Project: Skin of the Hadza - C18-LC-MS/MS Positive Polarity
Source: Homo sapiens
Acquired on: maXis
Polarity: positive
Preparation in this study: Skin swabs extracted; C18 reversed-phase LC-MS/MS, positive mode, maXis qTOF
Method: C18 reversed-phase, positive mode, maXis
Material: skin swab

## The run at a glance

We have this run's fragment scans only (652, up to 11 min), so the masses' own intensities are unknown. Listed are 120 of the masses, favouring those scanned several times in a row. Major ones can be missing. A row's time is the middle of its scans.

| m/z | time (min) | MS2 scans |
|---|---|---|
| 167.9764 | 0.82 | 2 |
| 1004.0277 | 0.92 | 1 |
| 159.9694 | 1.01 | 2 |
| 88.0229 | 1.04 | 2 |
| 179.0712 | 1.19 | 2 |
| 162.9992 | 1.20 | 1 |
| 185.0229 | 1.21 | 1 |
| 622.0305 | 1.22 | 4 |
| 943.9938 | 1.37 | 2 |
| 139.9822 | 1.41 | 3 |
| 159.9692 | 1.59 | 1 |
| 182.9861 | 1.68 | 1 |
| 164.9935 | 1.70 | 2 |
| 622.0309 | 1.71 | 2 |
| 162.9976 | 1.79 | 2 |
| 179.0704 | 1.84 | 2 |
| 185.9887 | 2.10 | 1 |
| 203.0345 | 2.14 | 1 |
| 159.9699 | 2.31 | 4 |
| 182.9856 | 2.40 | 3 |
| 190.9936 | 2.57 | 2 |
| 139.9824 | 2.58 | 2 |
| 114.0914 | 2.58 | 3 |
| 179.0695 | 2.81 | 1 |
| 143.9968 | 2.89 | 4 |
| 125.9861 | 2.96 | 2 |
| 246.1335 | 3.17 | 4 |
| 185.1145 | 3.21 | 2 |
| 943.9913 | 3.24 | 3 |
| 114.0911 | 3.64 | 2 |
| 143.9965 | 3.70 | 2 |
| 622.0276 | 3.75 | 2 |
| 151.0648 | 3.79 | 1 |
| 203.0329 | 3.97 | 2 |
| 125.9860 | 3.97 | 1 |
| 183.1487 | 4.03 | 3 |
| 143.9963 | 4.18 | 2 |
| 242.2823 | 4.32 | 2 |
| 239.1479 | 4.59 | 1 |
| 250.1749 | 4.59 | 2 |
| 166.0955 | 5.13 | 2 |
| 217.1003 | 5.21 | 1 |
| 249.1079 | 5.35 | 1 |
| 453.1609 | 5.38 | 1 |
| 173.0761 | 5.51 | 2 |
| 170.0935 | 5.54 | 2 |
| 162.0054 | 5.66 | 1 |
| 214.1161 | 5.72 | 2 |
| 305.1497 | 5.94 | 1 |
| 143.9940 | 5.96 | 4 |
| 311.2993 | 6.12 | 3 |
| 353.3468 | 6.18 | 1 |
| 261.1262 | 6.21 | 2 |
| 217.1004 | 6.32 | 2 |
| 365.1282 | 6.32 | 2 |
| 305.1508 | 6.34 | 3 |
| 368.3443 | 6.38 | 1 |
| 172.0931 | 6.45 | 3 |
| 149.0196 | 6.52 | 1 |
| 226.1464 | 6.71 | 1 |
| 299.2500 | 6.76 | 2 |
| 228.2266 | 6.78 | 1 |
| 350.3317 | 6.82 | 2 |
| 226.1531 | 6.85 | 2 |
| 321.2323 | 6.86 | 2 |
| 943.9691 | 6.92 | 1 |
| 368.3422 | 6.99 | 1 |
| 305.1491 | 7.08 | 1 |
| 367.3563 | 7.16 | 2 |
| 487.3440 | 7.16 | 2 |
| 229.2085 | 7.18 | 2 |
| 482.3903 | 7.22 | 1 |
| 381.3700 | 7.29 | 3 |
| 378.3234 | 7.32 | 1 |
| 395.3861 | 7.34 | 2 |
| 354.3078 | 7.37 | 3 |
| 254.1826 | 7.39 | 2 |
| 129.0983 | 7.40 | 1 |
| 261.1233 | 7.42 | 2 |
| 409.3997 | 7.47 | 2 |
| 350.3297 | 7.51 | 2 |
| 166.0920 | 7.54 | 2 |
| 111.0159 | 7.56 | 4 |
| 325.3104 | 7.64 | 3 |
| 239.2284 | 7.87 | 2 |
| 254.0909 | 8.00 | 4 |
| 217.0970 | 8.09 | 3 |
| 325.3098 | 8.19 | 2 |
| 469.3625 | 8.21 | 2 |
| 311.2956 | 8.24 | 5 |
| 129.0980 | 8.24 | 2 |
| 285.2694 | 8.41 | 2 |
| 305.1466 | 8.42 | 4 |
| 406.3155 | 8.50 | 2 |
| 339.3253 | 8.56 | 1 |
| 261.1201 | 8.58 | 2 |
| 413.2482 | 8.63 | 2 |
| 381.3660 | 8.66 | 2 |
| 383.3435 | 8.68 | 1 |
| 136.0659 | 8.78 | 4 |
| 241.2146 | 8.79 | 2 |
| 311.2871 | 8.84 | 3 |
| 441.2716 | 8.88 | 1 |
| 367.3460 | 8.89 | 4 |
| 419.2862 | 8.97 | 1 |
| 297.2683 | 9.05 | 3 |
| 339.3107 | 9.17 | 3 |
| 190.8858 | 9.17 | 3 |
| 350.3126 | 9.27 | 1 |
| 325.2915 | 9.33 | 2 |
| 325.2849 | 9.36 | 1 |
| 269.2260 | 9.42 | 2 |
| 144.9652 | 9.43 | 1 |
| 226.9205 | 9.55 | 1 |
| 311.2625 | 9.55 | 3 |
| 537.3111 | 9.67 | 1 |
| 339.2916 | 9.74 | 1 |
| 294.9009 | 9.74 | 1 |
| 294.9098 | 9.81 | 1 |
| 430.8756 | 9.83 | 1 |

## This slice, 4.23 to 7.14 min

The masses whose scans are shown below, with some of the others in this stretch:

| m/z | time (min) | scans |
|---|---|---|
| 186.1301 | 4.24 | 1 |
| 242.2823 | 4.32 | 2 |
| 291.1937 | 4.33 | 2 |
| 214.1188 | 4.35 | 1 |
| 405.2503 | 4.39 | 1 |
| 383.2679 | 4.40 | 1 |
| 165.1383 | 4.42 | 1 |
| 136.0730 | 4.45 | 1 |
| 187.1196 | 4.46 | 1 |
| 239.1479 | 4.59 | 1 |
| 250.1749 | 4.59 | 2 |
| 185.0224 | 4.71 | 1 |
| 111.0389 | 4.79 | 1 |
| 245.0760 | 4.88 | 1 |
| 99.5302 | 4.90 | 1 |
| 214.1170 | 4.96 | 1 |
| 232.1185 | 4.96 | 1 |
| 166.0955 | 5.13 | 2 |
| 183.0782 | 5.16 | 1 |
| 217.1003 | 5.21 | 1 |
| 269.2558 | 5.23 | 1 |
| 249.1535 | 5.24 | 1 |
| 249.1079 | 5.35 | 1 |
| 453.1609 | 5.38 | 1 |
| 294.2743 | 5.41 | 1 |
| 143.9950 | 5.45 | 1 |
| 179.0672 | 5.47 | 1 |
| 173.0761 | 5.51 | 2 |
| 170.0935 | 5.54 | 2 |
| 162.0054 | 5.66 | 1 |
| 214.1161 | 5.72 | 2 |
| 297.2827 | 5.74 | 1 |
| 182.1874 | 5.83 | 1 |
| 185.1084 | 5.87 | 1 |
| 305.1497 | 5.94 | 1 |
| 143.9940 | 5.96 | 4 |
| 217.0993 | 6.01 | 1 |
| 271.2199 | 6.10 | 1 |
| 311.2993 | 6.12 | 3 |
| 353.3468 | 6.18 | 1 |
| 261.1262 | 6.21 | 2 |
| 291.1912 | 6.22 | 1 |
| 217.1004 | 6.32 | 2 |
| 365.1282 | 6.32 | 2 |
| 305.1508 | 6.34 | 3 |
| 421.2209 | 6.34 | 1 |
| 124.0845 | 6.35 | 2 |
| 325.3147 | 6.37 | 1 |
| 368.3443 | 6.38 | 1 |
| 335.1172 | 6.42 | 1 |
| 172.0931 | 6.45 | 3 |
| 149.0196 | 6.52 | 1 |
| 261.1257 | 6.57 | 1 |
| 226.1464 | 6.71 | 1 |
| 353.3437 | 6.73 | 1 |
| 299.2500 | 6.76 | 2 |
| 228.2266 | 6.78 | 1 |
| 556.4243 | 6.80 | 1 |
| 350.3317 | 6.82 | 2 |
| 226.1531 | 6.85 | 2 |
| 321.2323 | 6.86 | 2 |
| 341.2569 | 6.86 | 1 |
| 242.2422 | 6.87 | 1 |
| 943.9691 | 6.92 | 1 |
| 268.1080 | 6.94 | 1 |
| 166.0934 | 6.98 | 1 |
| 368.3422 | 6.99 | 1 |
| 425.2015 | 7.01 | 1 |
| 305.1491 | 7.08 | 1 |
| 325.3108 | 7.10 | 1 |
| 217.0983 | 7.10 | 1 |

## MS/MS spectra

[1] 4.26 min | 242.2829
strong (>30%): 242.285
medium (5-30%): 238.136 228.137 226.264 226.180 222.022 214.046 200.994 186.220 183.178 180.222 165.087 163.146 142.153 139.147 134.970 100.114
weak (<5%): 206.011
Composition C16H36N+; not identified further. A better scan would help confirm this.

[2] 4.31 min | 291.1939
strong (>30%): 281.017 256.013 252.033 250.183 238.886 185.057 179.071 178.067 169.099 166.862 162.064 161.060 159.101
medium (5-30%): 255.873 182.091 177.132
Tentative composition C18H27O3+. A better scan would help confirm this. Some main peaks are unassigned, so the spectrum may be mixed.

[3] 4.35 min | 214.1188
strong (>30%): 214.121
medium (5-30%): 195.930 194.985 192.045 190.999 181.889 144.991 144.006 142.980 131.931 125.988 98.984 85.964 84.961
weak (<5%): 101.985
Tentative composition C12H17NNaO+. This ion alone may not settle the call.

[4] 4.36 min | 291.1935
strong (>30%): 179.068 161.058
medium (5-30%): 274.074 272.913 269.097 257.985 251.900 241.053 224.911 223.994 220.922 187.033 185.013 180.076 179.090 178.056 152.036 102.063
Tentative composition C18H27O3+. A better scan would help confirm this. Some main peaks are unassigned, so the spectrum may be mixed.

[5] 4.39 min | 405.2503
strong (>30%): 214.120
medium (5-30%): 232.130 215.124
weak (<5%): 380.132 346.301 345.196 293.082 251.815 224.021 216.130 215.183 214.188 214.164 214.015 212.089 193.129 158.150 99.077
Composition C20H37O8+; not identified further. (p = 0.94) Class: Fatty Acyls. A better scan would help confirm this.

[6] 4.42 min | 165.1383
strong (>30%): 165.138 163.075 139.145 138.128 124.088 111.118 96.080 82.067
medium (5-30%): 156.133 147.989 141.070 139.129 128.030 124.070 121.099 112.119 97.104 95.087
Tentative composition C10H17N2+. A better scan would help confirm this. Some main peaks are unassigned, so the spectrum may be mixed.

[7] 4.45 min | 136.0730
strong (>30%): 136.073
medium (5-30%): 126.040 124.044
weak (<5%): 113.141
Composition C6H11NNaO+; not identified further. A better scan would help confirm this.

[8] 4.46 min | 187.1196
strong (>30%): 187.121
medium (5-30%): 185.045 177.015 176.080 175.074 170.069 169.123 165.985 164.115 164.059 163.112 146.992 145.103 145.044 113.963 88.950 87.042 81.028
Tentative composition C10H16N2Na+. This ion alone may not settle the call.

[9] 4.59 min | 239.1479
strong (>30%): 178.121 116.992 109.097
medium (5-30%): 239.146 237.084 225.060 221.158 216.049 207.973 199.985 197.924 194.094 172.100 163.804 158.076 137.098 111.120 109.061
Tentative composition C13H20NO3+. The selected precursor is its M+1 isotope peak.

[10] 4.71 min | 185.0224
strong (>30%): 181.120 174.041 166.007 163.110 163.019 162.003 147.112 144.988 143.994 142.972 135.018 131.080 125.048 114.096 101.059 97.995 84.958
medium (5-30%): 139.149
No confident formula. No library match.

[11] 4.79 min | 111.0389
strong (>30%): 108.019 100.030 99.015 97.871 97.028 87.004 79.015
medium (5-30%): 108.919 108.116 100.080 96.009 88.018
No confident formula. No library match.

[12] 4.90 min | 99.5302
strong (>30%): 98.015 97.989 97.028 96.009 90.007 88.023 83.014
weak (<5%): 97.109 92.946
No confident formula. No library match.

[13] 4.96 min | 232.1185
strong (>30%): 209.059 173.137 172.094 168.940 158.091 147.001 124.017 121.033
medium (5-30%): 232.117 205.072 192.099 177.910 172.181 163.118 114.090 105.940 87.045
No confident formula. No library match.

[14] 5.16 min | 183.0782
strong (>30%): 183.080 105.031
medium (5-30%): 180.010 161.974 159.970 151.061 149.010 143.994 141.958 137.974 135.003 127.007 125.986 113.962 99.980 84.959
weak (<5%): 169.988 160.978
Tentative composition C6H16O4P+. The call may need more than this one scan.

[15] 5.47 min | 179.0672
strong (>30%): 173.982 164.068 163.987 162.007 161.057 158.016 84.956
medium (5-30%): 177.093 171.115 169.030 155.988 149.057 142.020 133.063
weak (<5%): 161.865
Losses from the precursor: H2O to 161.057, CH2O to 149.057. No confident formula. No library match.

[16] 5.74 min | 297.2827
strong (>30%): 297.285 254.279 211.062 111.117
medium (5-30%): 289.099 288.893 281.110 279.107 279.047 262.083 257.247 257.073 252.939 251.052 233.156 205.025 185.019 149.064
Losses from the precursor: HNCO to 254.279. No confident formula. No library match.

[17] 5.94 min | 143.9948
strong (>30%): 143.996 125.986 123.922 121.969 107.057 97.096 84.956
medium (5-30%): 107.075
Likely inorganic or metal-containing ion. A better scan would help confirm this. (p = 0.63)

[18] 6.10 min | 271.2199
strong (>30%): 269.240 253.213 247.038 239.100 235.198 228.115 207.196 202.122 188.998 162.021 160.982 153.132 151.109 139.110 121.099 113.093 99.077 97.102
Losses from the precursor: 2 H2O to 235.198. No confident formula. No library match.

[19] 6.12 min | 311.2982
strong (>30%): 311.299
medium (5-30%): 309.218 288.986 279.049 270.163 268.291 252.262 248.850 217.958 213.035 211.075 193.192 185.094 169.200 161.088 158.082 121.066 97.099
Losses from the precursor: HNCO to 268.291. No confident formula. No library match.

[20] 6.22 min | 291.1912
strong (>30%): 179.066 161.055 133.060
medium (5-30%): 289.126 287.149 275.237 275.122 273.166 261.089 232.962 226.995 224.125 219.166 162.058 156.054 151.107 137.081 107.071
Tentative composition C16H28NaO3+. This ion alone may not settle the call. Some main peaks are unassigned, so the spectrum may be mixed.

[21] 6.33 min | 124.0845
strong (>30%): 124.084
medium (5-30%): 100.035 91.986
Tentative composition C4H11N3Na+. A better scan would help confirm this.

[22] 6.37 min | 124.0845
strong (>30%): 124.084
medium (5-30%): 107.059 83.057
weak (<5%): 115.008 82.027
Ion C4H11N3Na+, likely [M+Na]+ of C4H11N3; structure open. (p = 0.79).
Fragment ions:
  m/z 124.084 C4H11N3Na+ (precursor)
  m/z 107.059 C4H8N2Na+ (loss of NH3)
  m/z 83.057 C2H8N2Na+ (loss of C2H3N)

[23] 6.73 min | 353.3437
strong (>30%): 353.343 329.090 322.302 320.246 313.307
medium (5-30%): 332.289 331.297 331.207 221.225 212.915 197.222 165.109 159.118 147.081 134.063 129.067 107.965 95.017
Losses from the precursor: CH5N to 322.302. No confident formula. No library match.

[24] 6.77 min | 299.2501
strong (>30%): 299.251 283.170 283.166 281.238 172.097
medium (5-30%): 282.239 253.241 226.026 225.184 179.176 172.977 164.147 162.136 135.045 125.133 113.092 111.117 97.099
No confident formula. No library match.

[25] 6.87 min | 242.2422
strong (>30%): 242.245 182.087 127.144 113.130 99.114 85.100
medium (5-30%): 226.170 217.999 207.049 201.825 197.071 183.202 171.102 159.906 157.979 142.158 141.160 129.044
No confident formula. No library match.

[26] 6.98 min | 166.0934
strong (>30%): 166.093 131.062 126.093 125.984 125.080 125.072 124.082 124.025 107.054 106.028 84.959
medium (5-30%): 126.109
Losses from the precursor: C2H2O to 124.082. No confident formula. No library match.

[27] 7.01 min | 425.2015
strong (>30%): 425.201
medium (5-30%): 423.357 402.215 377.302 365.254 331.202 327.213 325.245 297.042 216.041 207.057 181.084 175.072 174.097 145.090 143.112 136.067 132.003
No confident formula. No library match.

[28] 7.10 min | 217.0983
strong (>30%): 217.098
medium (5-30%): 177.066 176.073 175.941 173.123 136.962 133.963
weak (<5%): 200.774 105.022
Tentative composition C15H14Na+. This ion alone may not settle the call.

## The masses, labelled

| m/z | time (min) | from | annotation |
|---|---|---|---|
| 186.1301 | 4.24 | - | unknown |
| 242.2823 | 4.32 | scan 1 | probably C16H36N+ |
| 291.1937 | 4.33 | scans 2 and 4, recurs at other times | tentatively C18H27O3+ (the spectrum may be mixed) (perhaps background, or a peak's tail) |
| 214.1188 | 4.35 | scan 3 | tentatively C12H17NNaO+ |
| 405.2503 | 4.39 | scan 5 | probably C20H37O8+ |
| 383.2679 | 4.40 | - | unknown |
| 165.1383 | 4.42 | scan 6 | tentatively C10H17N2+ (the spectrum may be mixed) |
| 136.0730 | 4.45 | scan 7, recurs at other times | probably C6H11NNaO+ (perhaps background, or a peak's tail) |
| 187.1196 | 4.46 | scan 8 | tentatively C10H16N2Na+ |
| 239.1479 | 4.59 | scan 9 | perhaps an isotope peak of C13H20NO3+ |
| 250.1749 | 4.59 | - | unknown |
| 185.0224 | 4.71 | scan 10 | unknown |
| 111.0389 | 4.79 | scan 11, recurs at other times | unknown (perhaps background, or a peak's tail) |
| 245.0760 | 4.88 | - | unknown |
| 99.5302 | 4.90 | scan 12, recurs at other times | unknown (perhaps background, or a peak's tail) |
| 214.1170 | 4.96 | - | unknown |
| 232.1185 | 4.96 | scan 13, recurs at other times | unknown (perhaps background, or a peak's tail) |
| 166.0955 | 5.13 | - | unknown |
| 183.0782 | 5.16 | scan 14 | tentatively C6H16O4P+ |
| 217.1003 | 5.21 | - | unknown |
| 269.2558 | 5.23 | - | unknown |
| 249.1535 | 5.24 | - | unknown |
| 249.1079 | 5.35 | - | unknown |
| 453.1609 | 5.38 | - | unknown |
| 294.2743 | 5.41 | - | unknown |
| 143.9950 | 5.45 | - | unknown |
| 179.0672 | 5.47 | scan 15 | unknown |
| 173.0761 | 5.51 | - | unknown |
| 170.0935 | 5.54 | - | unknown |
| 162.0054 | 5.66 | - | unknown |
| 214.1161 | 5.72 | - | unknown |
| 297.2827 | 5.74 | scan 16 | unknown |
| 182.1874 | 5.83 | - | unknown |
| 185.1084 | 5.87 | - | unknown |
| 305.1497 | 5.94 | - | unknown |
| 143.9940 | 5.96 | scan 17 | probably an inorganic or metal-containing ion |
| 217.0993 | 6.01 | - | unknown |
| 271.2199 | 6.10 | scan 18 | unknown |
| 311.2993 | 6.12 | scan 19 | unknown |
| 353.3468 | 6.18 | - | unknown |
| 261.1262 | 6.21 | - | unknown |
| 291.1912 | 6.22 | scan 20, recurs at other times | tentatively C16H28NaO3+ (the spectrum may be mixed) (perhaps background, or a peak's tail) |
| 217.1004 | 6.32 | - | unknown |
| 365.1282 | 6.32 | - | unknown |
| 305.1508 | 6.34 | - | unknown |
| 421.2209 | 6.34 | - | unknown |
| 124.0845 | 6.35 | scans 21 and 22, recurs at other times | probably C4H11N3 [M+Na]+ (perhaps background, or a peak's tail) |
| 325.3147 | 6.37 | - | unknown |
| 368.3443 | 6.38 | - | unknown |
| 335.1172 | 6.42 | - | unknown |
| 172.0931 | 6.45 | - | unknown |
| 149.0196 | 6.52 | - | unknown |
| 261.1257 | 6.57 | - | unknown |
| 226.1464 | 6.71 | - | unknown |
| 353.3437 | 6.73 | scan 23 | unknown |
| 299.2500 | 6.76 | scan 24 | unknown |
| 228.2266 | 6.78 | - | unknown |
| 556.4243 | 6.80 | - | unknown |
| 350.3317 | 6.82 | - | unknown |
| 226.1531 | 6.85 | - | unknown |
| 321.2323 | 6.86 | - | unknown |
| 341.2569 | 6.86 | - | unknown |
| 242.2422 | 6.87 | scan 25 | unknown |
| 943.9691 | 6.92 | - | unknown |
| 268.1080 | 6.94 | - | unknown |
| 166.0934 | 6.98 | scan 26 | unknown |
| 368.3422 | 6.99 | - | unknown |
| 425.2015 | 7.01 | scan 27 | unknown |
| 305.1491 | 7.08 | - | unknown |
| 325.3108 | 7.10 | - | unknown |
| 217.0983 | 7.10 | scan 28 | tentatively C15H14Na+ |